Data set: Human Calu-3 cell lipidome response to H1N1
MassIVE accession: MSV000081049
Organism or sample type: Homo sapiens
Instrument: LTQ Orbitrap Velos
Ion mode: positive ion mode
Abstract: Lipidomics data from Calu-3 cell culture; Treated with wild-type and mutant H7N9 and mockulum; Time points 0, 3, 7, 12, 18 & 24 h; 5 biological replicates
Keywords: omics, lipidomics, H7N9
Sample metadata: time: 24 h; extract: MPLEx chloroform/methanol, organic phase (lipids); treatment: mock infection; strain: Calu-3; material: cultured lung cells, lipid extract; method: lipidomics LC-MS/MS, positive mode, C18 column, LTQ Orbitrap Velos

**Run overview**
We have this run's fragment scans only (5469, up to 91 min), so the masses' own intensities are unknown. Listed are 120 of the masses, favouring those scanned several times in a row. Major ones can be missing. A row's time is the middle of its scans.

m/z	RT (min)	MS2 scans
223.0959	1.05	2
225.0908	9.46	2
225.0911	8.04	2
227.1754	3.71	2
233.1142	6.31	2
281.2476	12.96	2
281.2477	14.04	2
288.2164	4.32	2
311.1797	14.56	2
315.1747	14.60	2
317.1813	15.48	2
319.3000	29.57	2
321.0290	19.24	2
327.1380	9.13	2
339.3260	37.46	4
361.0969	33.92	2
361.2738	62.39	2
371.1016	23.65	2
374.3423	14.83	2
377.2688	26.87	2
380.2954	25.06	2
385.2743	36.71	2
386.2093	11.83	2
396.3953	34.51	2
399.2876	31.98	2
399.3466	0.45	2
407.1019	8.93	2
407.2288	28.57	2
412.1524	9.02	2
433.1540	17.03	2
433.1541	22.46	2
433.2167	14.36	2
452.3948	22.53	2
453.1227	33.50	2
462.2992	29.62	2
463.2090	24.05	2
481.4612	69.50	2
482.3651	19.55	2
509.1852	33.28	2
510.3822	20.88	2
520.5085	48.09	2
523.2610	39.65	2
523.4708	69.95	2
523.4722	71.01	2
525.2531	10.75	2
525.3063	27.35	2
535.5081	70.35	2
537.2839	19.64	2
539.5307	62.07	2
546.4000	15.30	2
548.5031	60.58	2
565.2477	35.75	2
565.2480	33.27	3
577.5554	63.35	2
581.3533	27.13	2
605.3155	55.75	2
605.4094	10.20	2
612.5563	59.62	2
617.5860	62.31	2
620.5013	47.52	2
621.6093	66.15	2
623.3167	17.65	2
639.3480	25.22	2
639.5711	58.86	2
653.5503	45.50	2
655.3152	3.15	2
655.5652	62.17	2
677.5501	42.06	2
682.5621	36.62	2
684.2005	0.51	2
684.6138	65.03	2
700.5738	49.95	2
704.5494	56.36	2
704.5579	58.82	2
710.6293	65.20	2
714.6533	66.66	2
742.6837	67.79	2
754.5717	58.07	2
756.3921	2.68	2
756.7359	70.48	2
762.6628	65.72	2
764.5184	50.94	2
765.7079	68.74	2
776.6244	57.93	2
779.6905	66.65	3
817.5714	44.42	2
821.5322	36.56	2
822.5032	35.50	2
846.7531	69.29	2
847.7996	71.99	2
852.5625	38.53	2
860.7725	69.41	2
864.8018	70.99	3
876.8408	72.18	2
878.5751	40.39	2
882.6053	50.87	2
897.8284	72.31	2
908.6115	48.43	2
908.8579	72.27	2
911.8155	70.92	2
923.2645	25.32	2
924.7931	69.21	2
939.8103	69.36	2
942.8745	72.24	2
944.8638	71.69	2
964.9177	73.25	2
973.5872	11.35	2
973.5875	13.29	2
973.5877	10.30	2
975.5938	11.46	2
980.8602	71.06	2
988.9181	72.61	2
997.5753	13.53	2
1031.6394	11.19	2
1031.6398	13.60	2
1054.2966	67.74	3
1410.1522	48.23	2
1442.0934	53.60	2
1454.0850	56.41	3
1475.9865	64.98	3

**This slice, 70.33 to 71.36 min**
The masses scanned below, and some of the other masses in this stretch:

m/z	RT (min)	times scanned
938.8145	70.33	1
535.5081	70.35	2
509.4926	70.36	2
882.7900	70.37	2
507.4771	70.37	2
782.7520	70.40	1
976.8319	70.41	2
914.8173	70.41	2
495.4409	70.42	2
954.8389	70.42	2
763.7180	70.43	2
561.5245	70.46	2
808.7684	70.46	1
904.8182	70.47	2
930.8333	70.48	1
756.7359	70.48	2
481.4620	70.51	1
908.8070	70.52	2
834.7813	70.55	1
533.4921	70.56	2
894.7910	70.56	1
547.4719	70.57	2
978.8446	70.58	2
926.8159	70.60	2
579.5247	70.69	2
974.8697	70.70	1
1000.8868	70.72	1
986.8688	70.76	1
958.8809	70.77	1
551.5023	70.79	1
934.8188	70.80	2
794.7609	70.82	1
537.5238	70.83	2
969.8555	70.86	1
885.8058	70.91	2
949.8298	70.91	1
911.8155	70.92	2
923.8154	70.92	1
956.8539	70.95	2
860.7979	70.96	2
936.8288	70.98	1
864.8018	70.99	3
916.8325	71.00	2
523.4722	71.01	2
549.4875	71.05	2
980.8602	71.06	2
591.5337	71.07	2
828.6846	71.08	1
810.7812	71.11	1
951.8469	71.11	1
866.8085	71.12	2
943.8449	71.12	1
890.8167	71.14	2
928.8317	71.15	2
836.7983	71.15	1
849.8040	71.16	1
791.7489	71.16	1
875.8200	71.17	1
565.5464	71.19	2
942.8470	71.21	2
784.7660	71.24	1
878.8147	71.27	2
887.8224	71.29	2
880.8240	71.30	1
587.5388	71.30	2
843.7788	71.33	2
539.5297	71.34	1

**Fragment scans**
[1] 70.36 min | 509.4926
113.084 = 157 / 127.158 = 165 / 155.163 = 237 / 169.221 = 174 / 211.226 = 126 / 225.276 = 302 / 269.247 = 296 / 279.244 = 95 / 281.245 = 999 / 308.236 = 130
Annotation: Ion formula probably C33H65O3+. This scan alone may not settle the call.

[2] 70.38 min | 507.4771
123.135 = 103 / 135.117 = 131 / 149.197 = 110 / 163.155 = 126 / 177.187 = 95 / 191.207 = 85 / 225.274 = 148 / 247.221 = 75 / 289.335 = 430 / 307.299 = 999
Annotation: Fragments with one fitting formula: 163.155 C6H19N4O+, 135.117 C10H15+. No formula scored well. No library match.

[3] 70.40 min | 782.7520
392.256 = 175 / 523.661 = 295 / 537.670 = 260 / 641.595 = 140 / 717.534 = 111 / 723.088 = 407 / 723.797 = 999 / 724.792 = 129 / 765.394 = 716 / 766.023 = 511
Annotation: Ion formula probably C49H98NO5+. The selected precursor is its M+2 isotope peak.

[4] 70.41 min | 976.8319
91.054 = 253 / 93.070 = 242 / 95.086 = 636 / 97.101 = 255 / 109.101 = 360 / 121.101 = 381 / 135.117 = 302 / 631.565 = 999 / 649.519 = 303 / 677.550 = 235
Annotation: Lipid: TG 60:8 (C63H106O6, [M+NH4]+).
Peak formulas, by exact mass: 677.550 C45H73O4+; 649.519 C43H69O4+; 631.565 C41H75O4+; 135.117 C10H15+; 121.101 C9H13+; 109.101 C8H13+; 97.101 C7H13+; 95.086 C7H11+; 93.070 C7H9+; 91.054 C7H7+

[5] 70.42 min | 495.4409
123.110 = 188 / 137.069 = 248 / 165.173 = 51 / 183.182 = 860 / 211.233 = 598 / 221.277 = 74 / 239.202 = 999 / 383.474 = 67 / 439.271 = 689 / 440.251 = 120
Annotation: The ion is C31H59O4+. This scan alone may not settle the call.

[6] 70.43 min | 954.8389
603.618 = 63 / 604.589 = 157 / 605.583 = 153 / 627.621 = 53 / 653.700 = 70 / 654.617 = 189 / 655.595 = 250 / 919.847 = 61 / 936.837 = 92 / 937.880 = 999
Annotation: Ion formula probably C61H110NO6+. The selected precursor is its M+2 isotope peak.

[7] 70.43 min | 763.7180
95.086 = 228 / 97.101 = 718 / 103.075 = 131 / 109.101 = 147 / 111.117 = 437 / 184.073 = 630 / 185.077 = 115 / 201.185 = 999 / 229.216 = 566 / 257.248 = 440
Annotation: Fragments with one fitting formula: 111.117 C8H15+, 109.101 C8H13+, 103.075 C5H11O2+, 97.101 C7H13+, 95.086 C7H11+. No formula scored well. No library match.

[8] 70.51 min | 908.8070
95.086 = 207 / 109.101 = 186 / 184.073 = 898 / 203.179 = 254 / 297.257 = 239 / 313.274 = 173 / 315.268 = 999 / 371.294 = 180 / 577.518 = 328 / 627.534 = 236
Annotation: Fragments with one fitting formula: 109.101 C8H13+, 95.086 C7H11+. No formula scored well. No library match.

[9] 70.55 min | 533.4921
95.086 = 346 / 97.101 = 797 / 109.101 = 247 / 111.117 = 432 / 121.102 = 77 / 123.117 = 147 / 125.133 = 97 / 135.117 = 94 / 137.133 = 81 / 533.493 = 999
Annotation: Ion formula probably C35H65O3+. Confidence 0.71.
Peak formulas, by exact mass: 533.493 C35H65O3+ precursor; 137.133 C10H17+; 135.117 C10H15+; 125.133 C9H17+; 123.117 C9H15+; 121.102 C9H13+; 111.117 C8H15+; 109.101 C8H13+; 97.101 C7H13+; 95.086 C7H11+

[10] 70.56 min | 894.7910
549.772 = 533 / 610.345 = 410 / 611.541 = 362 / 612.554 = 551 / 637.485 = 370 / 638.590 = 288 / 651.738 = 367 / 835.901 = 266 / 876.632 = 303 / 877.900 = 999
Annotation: Ion formula probably C58H104NO5+.

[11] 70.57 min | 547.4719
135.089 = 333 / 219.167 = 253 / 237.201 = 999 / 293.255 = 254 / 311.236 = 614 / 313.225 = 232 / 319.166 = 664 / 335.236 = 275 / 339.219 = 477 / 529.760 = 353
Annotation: The ion is C35H63O4+. This scan alone may not settle the call.

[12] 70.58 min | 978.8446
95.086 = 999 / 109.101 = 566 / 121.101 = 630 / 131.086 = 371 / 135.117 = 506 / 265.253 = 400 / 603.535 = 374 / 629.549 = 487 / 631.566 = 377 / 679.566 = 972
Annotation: Lipid: TG 60:7 (C63H108O6, [M+NH4]+).
Peak formulas, by exact mass: 679.566 C45H75O4+; 631.566 C41H75O4+; 629.549 C41H73O4+; 603.535 C39H71O4+; 265.253 C18H33O+; 135.117 C10H15+; 131.086 C10H11+; 121.101 C9H13+; 109.101 C8H13+; 95.086 C7H11+

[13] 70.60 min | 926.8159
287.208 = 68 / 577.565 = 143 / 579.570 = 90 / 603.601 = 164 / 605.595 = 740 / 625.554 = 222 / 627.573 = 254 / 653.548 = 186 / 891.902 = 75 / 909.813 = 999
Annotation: Ion formula probably C59H108NO6+. Confidence 0.74.
Peak formulas, by exact mass: 909.813 C59H107NO5+•; 653.548 C43H73O4+; 627.573 C42H75O3+; 625.554 C42H73O3+; 579.570 C38H75O3+

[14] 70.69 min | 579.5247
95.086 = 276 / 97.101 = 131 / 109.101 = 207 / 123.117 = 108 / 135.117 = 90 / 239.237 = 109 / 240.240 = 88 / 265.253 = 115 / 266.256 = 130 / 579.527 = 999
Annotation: Fragments with one fitting formula: 135.117 C10H15+, 123.117 C9H15+, 109.101 C8H13+, 97.101 C7H13+, 95.086 C7H11+. Formula candidates: C39H67N2O+ 0.11. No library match.

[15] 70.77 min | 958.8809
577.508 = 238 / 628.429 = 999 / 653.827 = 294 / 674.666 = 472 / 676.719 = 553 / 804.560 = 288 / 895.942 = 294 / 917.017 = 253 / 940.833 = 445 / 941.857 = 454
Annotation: Ion formula probably C61H116NO6+.

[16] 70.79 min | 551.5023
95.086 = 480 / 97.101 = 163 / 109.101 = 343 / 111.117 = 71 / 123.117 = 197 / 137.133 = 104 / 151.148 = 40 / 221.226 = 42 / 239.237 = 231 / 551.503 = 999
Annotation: The ion is C35H67O4+. Confidence 1.00. Likely class: Glycerolipids.
Peak formulas, by exact mass: 551.503 C35H67O4+ precursor; 239.237 C16H31O+; 221.226 C16H29+; 151.148 C11H19+; 137.133 C10H17+; 123.117 C9H15+; 111.117 C8H15+; 109.101 C8H13+; 97.101 C7H13+; 95.086 C7H11+

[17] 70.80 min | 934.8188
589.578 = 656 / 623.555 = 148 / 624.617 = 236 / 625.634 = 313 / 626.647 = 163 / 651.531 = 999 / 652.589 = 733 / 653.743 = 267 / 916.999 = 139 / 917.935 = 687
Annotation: Ion formula probably C61H108NO5+. This scan alone may not settle the call.

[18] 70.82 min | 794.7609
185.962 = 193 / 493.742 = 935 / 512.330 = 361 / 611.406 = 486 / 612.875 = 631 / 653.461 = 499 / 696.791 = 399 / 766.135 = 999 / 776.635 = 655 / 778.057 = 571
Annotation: Ion formula probably C50H100NO5+. This scan alone may not settle the call.

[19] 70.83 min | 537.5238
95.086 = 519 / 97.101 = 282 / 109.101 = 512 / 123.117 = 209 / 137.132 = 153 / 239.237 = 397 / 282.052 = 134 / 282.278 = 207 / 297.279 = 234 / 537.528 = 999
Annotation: Fragments with one fitting formula: 137.132 C10H17+, 123.117 C9H15+, 109.101 C8H13+, 97.101 C7H13+, 95.086 C7H11+. Formula candidates: C35H69O3+ 0.34. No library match.

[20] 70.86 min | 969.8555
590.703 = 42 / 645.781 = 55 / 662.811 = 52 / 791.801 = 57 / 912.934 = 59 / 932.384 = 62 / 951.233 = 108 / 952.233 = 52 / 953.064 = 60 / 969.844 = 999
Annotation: Ion formula probably C61H113N2O6+. Another ion of the same compound would help confirm this.

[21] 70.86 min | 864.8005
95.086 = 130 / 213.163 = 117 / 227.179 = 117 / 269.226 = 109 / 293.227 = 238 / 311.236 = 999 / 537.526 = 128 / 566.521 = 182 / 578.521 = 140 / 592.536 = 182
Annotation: Likely formula C54H102O6 ([M+NH4]+, ion C54H106NO6+). Confidence 0.89. Likely class: Glycerolipids.
Peak formulas, by exact mass: 537.526 C35H69O3+; 311.236 C22H31O+; 293.227 C22H29+; 269.226 C20H29+; 227.179 C17H23+; 213.163 C16H21+; 95.086 C7H11+

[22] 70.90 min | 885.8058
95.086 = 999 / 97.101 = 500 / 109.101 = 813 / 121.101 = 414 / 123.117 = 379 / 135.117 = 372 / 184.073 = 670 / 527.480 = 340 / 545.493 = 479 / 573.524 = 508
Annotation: Fragments with one fitting formula: 135.117 C10H15+, 123.117 C9H15+, 121.101 C9H13+, 109.101 C8H13+, 97.101 C7H13+, 95.086 C7H11+. No formula scored well. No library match.

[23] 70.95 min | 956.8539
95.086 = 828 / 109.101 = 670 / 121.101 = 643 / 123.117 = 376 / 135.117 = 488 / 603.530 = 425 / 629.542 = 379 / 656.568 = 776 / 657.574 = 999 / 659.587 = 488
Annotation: Ion formula probably C61H112NO6+. The selected precursor is its M+2 isotope peak. Confidence 0.66.

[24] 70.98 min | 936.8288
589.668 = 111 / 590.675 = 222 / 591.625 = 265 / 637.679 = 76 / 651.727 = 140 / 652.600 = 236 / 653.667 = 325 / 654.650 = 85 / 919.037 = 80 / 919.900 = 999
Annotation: Ion formula probably C61H108NO5+. The selected precursor is its M+2 isotope peak.

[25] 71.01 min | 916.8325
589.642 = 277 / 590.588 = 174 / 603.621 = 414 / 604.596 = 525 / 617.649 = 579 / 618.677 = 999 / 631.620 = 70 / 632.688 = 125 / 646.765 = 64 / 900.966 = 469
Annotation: Ion formula probably C58H110NO6+.

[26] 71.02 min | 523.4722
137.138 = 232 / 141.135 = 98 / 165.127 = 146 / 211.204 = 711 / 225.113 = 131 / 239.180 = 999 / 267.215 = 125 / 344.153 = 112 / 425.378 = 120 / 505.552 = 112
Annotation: The ion is C33H63O4+. This scan alone may not settle the call.

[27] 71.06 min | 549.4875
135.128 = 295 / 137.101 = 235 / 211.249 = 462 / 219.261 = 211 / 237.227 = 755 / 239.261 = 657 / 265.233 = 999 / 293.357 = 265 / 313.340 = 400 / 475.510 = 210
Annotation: The ion is C35H65O4+. This scan alone may not settle the call.

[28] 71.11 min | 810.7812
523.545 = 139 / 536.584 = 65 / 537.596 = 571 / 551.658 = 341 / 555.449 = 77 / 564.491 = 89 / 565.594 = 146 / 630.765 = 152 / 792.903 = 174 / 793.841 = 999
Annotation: Ion formula probably C51H102NO5+. The selected precursor is its M+2 isotope peak.

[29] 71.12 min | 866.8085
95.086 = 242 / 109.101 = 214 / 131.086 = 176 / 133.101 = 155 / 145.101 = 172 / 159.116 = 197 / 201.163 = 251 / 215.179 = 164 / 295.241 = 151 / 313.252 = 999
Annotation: Fragments with one fitting formula: 159.116 C12H15+, 145.101 C11H13+, 133.101 C10H13+, 131.086 C10H11+, 109.101 C8H13+, 95.086 C7H11+. No formula scored well. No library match.

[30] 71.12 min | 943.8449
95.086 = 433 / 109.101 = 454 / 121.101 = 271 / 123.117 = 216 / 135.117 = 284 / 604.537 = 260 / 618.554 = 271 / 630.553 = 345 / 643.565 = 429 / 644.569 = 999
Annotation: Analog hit: TG 57:4 | [M+NH4]+ | delta +0.9952 | +N -CH. Ion C59H111N2O6+, neutral C59H107NO6. The link is tentative.
Peak formulas, by exact mass: 643.565 C42H75O4+; 135.117 C10H15+; 123.117 C9H15+; 121.101 C9H13+; 109.101 C8H13+; 95.086 C7H11+

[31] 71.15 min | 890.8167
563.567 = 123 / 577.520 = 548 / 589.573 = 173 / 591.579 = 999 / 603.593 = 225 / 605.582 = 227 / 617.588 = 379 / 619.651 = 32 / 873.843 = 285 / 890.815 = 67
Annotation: The ion is C56H108NO6+.

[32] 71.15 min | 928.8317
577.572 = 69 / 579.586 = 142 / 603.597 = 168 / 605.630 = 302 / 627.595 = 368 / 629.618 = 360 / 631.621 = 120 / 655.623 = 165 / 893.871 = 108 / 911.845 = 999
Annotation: Ion formula probably C59H110NO6+.

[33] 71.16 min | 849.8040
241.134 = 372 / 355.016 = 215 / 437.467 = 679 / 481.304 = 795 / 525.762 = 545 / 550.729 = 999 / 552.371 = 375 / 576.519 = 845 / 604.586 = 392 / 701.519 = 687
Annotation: Ion formula probably C53H105N2O5+. Another ion of the same compound would help confirm this.

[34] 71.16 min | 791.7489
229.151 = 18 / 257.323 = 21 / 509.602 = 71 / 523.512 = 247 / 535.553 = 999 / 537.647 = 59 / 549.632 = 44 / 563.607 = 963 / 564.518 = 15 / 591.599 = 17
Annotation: Ion formula probably C51H99O5+. This scan alone may not settle the call.

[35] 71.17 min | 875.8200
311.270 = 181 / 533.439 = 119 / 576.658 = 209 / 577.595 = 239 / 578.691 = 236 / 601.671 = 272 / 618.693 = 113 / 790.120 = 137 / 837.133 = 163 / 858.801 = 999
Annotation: Ion formula probably C55H107N2O5+. Another ion of the same compound would help confirm this.

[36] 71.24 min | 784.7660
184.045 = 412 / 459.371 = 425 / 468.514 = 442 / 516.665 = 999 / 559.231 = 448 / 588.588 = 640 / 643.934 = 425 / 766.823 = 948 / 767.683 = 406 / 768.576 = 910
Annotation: Ion formula probably C49H100NO5+. The selected precursor is its M+2 isotope peak.

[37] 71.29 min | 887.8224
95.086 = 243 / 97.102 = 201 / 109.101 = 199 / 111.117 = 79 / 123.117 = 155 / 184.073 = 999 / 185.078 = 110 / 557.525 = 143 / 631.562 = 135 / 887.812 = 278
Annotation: Fragments with one fitting formula: 123.117 C9H15+, 111.117 C8H15+, 109.101 C8H13+, 97.102 C7H13+, 95.086 C7H11+. No formula scored well. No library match.

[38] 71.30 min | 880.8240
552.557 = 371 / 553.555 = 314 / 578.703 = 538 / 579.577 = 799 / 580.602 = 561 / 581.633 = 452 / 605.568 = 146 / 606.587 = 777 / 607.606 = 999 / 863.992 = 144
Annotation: Ion formula probably C55H108NO6+. The selected precursor is its M+2 isotope peak.

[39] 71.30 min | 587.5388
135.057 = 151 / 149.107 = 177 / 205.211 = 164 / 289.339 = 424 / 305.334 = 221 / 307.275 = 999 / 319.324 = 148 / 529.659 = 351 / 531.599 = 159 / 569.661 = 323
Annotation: Fragments with one fitting formula: 149.107 C9H13N2+. No formula scored well. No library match.

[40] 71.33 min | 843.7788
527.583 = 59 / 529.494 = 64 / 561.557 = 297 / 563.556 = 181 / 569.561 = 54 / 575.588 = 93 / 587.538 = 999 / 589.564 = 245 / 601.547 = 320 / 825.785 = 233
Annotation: Likely formula C55H102O5 ([M+H]+, ion C55H103O5+).

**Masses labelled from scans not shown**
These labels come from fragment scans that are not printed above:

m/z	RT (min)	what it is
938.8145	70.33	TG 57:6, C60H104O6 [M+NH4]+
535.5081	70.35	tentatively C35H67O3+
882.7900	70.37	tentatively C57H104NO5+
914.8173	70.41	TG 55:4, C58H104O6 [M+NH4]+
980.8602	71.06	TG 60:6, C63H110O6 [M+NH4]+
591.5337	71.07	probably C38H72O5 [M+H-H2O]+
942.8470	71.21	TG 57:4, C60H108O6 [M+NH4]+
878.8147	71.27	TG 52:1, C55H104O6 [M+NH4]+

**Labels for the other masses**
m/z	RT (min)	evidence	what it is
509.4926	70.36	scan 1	tentatively C33H65O3+
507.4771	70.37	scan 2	unassigned
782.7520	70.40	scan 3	perhaps an isotope peak of C49H98NO5+
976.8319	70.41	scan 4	TG 60:8, C63H106O6 [M+NH4]+
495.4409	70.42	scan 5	probably C31H59O4+
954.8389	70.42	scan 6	perhaps an isotope peak of C61H110NO6+
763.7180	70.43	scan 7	unassigned
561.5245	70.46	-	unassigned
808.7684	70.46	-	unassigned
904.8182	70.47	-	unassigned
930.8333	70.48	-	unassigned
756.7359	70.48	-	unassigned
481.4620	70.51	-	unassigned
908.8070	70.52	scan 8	unassigned
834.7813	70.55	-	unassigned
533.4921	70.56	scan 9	tentatively C35H65O3+
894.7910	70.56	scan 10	tentatively C58H104NO5+
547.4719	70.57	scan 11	probably C35H63O4+
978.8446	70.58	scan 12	TG 60:7, C63H108O6 [M+NH4]+
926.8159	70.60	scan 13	tentatively C59H108NO6+
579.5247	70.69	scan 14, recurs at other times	unassigned (perhaps background, or a peak's tail)
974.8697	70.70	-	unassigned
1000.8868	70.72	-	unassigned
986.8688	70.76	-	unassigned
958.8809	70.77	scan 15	tentatively C61H116NO6+
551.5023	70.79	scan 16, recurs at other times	C35H67O4+ (perhaps background, or a peak's tail)
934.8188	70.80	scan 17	tentatively C61H108NO5+
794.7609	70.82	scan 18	tentatively C50H100NO5+
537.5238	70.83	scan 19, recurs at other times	unassigned (perhaps background, or a peak's tail)
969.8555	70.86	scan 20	tentatively C61H113N2O6+
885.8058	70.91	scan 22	unassigned
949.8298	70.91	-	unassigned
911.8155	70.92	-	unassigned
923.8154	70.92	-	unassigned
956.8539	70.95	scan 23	perhaps an isotope peak of C61H112NO6+
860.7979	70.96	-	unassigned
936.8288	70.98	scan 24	perhaps an isotope peak of C61H108NO5+
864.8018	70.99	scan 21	probably C54H102O6 [M+NH4]+
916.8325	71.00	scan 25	tentatively C58H110NO6+
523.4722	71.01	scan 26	probably C33H63O4+
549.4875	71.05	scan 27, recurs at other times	probably C35H65O4+ (perhaps background, or a peak's tail)
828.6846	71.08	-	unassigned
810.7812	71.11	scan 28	perhaps an isotope peak of C51H102NO5+
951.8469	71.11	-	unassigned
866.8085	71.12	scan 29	unassigned
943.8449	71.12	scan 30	probably C59H107NO6 [M+NH4]+
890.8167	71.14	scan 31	probably C56H108NO6+
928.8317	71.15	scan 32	tentatively C59H110NO6+
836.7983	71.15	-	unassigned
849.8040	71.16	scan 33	tentatively C53H105N2O5+
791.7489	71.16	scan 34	tentatively C51H99O5+
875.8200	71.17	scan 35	tentatively C55H107N2O5+
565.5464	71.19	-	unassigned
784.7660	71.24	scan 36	perhaps an isotope peak of C49H100NO5+
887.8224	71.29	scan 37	unassigned
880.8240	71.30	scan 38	perhaps an isotope peak of C55H108NO6+
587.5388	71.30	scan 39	unassigned
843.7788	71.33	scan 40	probably C55H102O5 [M+H]+
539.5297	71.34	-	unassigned